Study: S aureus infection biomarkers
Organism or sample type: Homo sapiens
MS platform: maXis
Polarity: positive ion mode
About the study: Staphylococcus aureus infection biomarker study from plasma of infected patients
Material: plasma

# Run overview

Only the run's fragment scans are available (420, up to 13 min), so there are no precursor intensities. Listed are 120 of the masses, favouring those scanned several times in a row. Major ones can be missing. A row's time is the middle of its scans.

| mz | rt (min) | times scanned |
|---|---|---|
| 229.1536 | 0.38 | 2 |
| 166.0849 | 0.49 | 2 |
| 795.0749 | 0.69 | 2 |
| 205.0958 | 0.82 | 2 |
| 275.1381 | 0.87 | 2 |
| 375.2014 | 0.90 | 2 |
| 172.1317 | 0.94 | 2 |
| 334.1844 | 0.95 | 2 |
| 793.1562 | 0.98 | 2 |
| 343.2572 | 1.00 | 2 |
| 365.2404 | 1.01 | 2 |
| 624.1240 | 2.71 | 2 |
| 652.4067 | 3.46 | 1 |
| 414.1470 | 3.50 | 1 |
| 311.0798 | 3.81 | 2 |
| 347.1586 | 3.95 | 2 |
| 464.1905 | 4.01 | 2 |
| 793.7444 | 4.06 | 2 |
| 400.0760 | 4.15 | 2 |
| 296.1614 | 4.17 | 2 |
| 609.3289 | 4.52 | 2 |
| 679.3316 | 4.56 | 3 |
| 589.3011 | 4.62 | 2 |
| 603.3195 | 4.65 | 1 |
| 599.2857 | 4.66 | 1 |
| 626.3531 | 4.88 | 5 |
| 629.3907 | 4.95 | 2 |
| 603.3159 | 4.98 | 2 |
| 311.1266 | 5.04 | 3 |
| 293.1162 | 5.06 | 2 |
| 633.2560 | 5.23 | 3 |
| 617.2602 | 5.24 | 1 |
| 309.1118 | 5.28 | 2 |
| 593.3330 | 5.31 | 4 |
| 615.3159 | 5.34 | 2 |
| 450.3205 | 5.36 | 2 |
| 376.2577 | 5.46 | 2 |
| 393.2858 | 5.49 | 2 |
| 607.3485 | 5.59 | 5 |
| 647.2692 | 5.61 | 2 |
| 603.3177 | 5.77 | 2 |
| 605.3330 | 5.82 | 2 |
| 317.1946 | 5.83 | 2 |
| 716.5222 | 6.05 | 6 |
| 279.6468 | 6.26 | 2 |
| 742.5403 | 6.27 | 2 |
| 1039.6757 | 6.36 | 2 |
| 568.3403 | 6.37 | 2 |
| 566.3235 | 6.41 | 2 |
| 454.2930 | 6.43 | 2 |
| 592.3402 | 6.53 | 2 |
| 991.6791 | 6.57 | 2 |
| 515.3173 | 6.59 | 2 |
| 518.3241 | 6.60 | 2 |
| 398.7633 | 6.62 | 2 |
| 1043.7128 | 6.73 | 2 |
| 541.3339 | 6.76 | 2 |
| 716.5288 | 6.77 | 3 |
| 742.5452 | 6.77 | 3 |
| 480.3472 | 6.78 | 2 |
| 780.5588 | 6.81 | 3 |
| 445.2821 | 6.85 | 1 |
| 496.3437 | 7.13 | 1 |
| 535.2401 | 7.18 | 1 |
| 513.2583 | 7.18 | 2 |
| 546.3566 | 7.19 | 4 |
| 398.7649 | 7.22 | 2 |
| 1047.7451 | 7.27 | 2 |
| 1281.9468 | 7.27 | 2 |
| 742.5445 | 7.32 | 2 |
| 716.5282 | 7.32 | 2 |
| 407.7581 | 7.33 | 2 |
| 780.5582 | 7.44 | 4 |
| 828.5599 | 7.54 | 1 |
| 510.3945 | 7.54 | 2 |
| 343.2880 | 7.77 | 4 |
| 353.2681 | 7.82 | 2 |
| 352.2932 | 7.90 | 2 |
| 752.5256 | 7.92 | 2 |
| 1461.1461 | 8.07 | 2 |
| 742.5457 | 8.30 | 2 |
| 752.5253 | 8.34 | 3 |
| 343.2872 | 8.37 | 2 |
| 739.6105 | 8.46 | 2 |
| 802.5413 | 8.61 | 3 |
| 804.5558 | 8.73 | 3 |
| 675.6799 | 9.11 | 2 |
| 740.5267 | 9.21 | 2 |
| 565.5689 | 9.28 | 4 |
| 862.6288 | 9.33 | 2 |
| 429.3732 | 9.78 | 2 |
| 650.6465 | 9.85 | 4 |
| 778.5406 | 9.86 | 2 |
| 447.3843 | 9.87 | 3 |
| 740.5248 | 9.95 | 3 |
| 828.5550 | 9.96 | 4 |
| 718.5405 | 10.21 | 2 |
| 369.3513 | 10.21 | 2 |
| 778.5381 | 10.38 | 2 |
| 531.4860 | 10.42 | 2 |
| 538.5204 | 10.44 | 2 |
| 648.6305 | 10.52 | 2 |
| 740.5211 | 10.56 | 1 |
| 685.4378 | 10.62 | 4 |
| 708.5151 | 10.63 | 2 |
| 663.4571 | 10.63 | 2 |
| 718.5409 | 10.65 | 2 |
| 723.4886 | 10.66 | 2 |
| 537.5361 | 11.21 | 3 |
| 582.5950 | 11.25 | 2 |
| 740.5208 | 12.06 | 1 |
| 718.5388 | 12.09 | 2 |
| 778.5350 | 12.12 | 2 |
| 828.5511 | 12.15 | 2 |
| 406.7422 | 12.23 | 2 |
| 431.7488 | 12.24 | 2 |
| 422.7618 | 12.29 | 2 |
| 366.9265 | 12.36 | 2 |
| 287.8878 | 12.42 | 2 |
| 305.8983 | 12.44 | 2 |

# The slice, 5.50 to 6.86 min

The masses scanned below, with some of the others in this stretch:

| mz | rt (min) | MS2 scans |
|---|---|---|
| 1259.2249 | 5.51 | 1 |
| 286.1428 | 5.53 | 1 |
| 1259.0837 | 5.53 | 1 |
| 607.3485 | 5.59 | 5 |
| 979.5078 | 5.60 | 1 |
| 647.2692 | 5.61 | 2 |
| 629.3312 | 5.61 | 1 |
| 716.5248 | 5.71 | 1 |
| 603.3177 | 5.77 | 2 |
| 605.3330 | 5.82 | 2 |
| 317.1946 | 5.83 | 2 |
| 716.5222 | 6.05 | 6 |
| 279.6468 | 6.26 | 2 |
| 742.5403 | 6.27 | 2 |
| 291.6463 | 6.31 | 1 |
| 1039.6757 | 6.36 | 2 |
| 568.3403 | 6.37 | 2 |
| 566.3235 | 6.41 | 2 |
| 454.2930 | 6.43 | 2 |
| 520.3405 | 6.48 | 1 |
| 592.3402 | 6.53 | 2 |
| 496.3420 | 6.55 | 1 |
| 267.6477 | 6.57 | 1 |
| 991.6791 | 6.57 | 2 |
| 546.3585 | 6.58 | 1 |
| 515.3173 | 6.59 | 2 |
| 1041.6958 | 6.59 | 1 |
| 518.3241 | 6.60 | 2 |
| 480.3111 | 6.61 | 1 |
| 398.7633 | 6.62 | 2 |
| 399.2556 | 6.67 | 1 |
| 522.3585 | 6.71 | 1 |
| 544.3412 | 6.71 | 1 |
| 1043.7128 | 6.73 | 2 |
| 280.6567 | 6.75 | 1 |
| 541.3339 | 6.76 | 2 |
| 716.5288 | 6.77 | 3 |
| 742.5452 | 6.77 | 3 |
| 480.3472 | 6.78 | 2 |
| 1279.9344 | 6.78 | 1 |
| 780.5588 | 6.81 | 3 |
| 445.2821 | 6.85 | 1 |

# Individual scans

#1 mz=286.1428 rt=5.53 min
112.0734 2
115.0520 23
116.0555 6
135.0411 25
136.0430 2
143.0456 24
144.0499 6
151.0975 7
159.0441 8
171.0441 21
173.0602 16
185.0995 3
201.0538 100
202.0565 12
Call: The ion is C17H20NO3+. (p = 1.00).
Peak assignments: 201.0538 C12H9O3+; 173.0602 C11H9O2+; 171.0441 C11H7O2+; 159.0441 C10H7O2+; 115.0520 C9H7+

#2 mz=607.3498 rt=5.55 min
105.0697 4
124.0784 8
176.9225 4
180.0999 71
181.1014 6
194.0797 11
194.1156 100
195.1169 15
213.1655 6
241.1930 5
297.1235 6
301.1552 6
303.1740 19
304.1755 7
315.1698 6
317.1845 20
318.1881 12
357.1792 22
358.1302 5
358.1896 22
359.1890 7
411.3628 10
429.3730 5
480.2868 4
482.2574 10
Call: Likely formula C34H46N4O6 ([M+H]+, ion C34H47N4O6+). (p = 0.94). Likely class: Tetrapyrroles and derivatives.
Peak assignments: 482.2574 C27H36N3O5+; 359.1890 C15H27N4O6+; 358.1896 C23H24N3O+; 318.1881 C15H28NO6+; 303.1740 C22H23O+; 241.1930 C18H25+; 194.1156 C11H16NO2+; 194.0797 C10H12NO3+; 180.0999 C10H14NO2+

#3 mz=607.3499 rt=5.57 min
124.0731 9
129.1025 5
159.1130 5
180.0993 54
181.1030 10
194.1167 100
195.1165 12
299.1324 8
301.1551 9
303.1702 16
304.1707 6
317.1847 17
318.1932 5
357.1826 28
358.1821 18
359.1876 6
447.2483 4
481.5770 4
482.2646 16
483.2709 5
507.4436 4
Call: Likely formula C34H46N4O6 ([M+H]+, ion C34H47N4O6+). (p = 0.95).
Peak assignments: 318.1932 C21H24N3+; 299.1324 C12H19N4O5+; 195.1165 C15H15+; 194.1167 C11H16NO2+; 159.1130 C7H15N2O2+; 129.1025 C6H13N2O+

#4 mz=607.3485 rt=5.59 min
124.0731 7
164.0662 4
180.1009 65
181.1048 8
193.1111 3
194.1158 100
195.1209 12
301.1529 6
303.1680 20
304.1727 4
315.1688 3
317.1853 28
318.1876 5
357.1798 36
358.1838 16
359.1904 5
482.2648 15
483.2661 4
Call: Likely formula C34H46N4O6 ([M+H]+, ion C34H47N4O6+). (p = 0.96). Likely class: Tetrapyrroles and derivatives.
Peak assignments: 301.1529 C17H21N2O3+; 194.1158 C11H16NO2+; 180.1009 C10H14NO2+; 164.0662 C4H10N3O4+

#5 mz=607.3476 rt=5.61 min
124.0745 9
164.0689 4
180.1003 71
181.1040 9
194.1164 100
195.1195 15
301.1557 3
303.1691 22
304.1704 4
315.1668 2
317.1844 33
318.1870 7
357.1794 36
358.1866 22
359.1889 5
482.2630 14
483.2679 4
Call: Likely formula C34H46N4O6 ([M+H]+, ion C34H47N4O6+). (p = 0.96). Likely class: Tetrapyrroles and derivatives.
Peak assignments: 194.1164 C11H16NO2+; 180.1003 C10H14NO2+; 124.0745 C7H10NO+

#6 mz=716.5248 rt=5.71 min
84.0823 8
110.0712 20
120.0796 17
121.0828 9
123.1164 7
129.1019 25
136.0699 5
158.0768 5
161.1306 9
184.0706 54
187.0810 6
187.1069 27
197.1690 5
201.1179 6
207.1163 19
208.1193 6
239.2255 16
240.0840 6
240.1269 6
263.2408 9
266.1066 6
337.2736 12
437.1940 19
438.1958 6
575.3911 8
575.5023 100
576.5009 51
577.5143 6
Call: The ion is C39H75NO8P+. (p = 0.97). Likely class: Glycerophospholipids.
Peak assignments: 577.5143 C37H69O4+; 575.5023 C37H67O4+; 337.2736 C21H37O3+; 240.0840 C11H14NO5+; 207.1163 C16H15+; 161.1306 C12H17+; 123.1164 C9H15+; 120.0796 C8H10N+

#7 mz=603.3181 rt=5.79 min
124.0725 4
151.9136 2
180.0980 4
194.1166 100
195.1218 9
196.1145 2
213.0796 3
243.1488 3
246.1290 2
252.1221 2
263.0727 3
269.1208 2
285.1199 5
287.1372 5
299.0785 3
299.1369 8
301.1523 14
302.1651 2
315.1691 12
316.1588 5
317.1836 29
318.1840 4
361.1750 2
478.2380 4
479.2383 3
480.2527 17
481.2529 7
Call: Likely formula C34H42N4O6 ([M+H]+, ion C34H43N4O6+). (p = 0.93). Likely class: Tetrapyrroles and derivatives.
Peak assignments: 480.2527 C32H34NO3+; 299.1369 C17H19N2O3+; 287.1372 C16H19N2O3+; 194.1166 C11H16NO2+

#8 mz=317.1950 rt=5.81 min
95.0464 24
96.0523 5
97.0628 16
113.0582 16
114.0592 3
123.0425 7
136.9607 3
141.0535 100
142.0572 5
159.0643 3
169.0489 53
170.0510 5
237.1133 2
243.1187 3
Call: Likely formula C16H28O6 ([M+H]+, ion C16H29O6+). (p = 0.98).
Peak assignments: 169.0489 C8H9O4+; 141.0535 C7H9O3+; 123.0425 C7H7O2+; 113.0582 C6H9O2+; 97.0628 C6H9O+

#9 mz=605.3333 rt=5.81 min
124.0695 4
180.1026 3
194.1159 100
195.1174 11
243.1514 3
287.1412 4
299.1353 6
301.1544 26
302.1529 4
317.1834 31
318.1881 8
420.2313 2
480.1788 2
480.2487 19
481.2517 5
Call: Likely formula C34H44N4O6 ([M+H]+, ion C34H45N4O6+). (p = 0.97). Likely class: Tetrapyrroles and derivatives.
Peak assignments: 302.1529 C21H20NO+; 287.1412 C21H19O+; 194.1159 C11H16NO2+

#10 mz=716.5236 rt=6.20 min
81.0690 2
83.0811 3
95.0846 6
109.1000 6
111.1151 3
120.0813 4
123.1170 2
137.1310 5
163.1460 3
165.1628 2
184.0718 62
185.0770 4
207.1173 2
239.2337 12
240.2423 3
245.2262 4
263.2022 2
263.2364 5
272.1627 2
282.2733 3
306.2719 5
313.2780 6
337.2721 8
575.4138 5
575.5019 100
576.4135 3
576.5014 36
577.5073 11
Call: The ion is C39H75NO8P+. (p = 1.00). Likely class: Glycerophospholipids.
Peak assignments: 575.5019 C37H67O4+; 337.2721 C21H37O3+; 263.2364 C18H31O+; 239.2337 C16H31O+; 137.1310 C10H17+; 120.0813 C8H10N+; 109.1000 C8H13+; 95.0846 C7H11+

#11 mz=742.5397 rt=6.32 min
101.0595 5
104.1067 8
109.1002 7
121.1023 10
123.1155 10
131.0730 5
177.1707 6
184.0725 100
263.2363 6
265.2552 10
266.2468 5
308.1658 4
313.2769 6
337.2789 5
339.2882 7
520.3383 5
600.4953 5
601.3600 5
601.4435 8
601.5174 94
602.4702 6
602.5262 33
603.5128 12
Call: The ion is C41H77NO8P+. (p = 0.99).
Peak assignments: 602.4702 C37H64NO5+; 601.5174 C39H69O4+; 600.4953 C38H66NO4+; 520.3383 C26H51NO7P+; 339.2882 C21H39O3+; 266.2468 C17H32NO+; 263.2363 C18H31O+; 123.1155 C9H15+; 121.1023 C9H13+; 109.1002 C8H13+; 104.1067 C5H14NO+; 101.0595 C5H9O2+

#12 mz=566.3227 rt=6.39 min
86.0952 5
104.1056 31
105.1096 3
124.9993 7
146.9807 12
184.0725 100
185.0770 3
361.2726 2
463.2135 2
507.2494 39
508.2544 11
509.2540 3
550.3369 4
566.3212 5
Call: The ion is C28H50NNaO7P+. (p = 1.00).
Peak assignments: 566.3212 precursor; 507.2494 C25H41NaO7P+; 146.9807 C2H5NaO4P+; 104.1056 C5H14NO+; 86.0952 C5H12N+

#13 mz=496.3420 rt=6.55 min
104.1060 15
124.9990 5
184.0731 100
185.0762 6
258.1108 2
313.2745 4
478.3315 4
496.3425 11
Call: The ion is C24H51NO7P+. (p = 0.99). Likely class: Glycerophospholipids.
Peak assignments: 496.3425 precursor; 124.9990 C2H6O4P+; 104.1060 C5H14NO+

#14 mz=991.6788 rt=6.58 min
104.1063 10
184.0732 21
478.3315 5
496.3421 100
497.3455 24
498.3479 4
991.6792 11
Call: The ion is C48H101N2O14P2+. (p = 0.98).
Peak assignments: 104.1063 C5H14NO+

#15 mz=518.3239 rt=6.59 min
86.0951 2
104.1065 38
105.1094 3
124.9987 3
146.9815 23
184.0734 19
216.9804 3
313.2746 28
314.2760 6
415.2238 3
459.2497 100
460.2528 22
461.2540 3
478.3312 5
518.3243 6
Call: [M+Na]+ of LPC 16:0, C24H50NO7P. (p = 0.96).
Peak assignments: 518.3243 precursor; 478.3312 C24H49NO6P+; 459.2497 C21H41NaO7P+; 104.1065 C5H14NO+

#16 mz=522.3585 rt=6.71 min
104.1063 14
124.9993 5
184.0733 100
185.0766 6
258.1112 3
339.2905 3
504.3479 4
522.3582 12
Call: The ion is C26H53NO7P+. (p = 1.00). Likely class: Glycerophospholipids.
Peak assignments: 522.3582 precursor; 124.9993 C2H6O4P+; 104.1063 C5H14NO+

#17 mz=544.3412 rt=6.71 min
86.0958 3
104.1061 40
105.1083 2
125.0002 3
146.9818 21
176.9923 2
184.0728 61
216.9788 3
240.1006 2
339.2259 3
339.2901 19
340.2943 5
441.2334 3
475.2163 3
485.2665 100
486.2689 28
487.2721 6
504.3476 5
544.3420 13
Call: Likely formula C26H52NO7P ([M+Na]+, ion C26H52NNaO7P+). (p = 1.00). Likely class: Glycerophospholipids.
Peak assignments: 504.3476 C26H51NO6P+; 485.2665 C23H43NaO7P+; 104.1061 C5H14NO+

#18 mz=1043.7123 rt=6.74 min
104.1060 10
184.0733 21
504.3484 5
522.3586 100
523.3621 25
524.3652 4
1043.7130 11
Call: Appears at about the same time as scan 17, and the two masses fit one molecule, C26H52NO7P, as [M+Na]+ there and [2M+H]+ here. That would make the ion C52H105N2O14P2+.

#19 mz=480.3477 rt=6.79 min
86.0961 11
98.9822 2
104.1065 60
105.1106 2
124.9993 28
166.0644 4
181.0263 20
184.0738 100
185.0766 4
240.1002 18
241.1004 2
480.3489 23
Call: The ion is C24H51NO6P+.

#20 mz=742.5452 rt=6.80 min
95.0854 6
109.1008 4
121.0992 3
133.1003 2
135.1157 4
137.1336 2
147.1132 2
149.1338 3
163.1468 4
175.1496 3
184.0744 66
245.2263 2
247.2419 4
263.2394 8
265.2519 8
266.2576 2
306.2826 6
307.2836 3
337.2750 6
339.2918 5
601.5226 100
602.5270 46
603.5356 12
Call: The ion is C41H77NO8P+. (p = 0.99). Likely class: Glycerophospholipids.
Peak assignments: 603.5356 C39H71O4+; 265.2519 C18H33O+; 247.2419 C18H31+; 163.1468 C12H19+; 109.1008 C8H13+; 95.0854 C7H11+

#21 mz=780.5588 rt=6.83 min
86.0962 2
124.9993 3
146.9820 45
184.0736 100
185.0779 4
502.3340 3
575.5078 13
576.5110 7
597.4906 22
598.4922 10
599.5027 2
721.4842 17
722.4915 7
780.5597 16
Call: Ion formula probably C42H80NNaO8P+. (p = 0.62) Likely class: Glycerophospholipids.

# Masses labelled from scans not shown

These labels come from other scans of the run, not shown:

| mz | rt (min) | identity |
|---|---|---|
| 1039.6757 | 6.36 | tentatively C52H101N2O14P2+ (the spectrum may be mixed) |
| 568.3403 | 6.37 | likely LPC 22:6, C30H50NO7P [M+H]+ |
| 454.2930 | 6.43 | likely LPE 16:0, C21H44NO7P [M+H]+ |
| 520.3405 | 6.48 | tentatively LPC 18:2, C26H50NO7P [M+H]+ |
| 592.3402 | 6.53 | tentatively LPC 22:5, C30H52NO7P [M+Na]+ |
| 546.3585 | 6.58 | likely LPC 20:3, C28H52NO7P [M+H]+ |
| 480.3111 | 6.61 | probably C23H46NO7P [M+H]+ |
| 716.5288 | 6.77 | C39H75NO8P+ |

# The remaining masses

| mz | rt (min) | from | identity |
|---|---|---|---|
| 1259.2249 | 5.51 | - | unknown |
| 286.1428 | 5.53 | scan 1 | C17H20NO3+ |
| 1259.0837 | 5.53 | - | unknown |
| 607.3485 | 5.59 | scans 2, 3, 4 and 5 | probably C34H46N4O6 [M+H]+ |
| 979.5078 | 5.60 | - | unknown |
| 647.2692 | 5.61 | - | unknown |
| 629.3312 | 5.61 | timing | probably [M+Na]+ of the molecule that gives 607.3485 (C34H46N4O6) |
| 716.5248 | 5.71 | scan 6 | C39H75NO8P+ |
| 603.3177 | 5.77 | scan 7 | probably C34H42N4O6 [M+H]+ |
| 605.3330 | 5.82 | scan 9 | probably C34H44N4O6 [M+H]+ |
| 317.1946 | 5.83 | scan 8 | probably C16H28O6 [M+H]+ |
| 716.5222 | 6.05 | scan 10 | C39H75NO8P+ |
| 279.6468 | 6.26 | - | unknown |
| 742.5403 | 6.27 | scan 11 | C41H77NO8P+ |
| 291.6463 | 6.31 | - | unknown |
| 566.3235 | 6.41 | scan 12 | C28H50NNaO7P+ |
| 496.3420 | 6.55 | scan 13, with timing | probably [M+H]+ of the molecule that gives 518.3241 (LPC 16:0) |
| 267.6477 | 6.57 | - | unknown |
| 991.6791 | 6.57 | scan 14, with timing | probably [2M+H]+ of the molecule that gives 518.3241 (LPC 16:0) |
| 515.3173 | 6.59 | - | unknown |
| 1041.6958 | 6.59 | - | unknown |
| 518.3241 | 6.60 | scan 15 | LPC 16:0, C24H50NO7P [M+Na]+ |
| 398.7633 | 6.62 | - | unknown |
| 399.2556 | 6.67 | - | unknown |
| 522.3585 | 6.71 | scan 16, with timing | probably [M+H]+ of the molecule that gives 544.3412 (C26H52NO7P) |
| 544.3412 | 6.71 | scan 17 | probably C26H52NO7P [M+Na]+ |
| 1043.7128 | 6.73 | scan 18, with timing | probably [2M+H]+ of the molecule that gives 544.3412 (C26H52NO7P) |
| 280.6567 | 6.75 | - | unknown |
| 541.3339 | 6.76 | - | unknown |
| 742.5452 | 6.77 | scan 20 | C41H77NO8P+ |
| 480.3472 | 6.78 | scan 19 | probably C24H51NO6P+ |
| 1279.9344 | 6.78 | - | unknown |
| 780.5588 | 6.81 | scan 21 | tentatively C42H80NNaO8P+ |
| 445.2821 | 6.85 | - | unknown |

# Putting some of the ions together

- At 5.59 min, 2 masses probably come from one molecule, C34H46N4O6: 607.3485 [M+H]+ and 629.3312 [M+Na]+.
- At 6.60 min, 3 masses probably come from one molecule, LPC 16:0 (C24H50NO7P): 518.3241 [M+Na]+, 496.3420 [M+H]+ and 991.6791 [2M+H]+.
- At 6.71 min, 3 masses probably come from one molecule, C26H52NO7P: 544.3412 [M+Na]+, 522.3585 [M+H]+ and 1043.7128 [2M+H]+.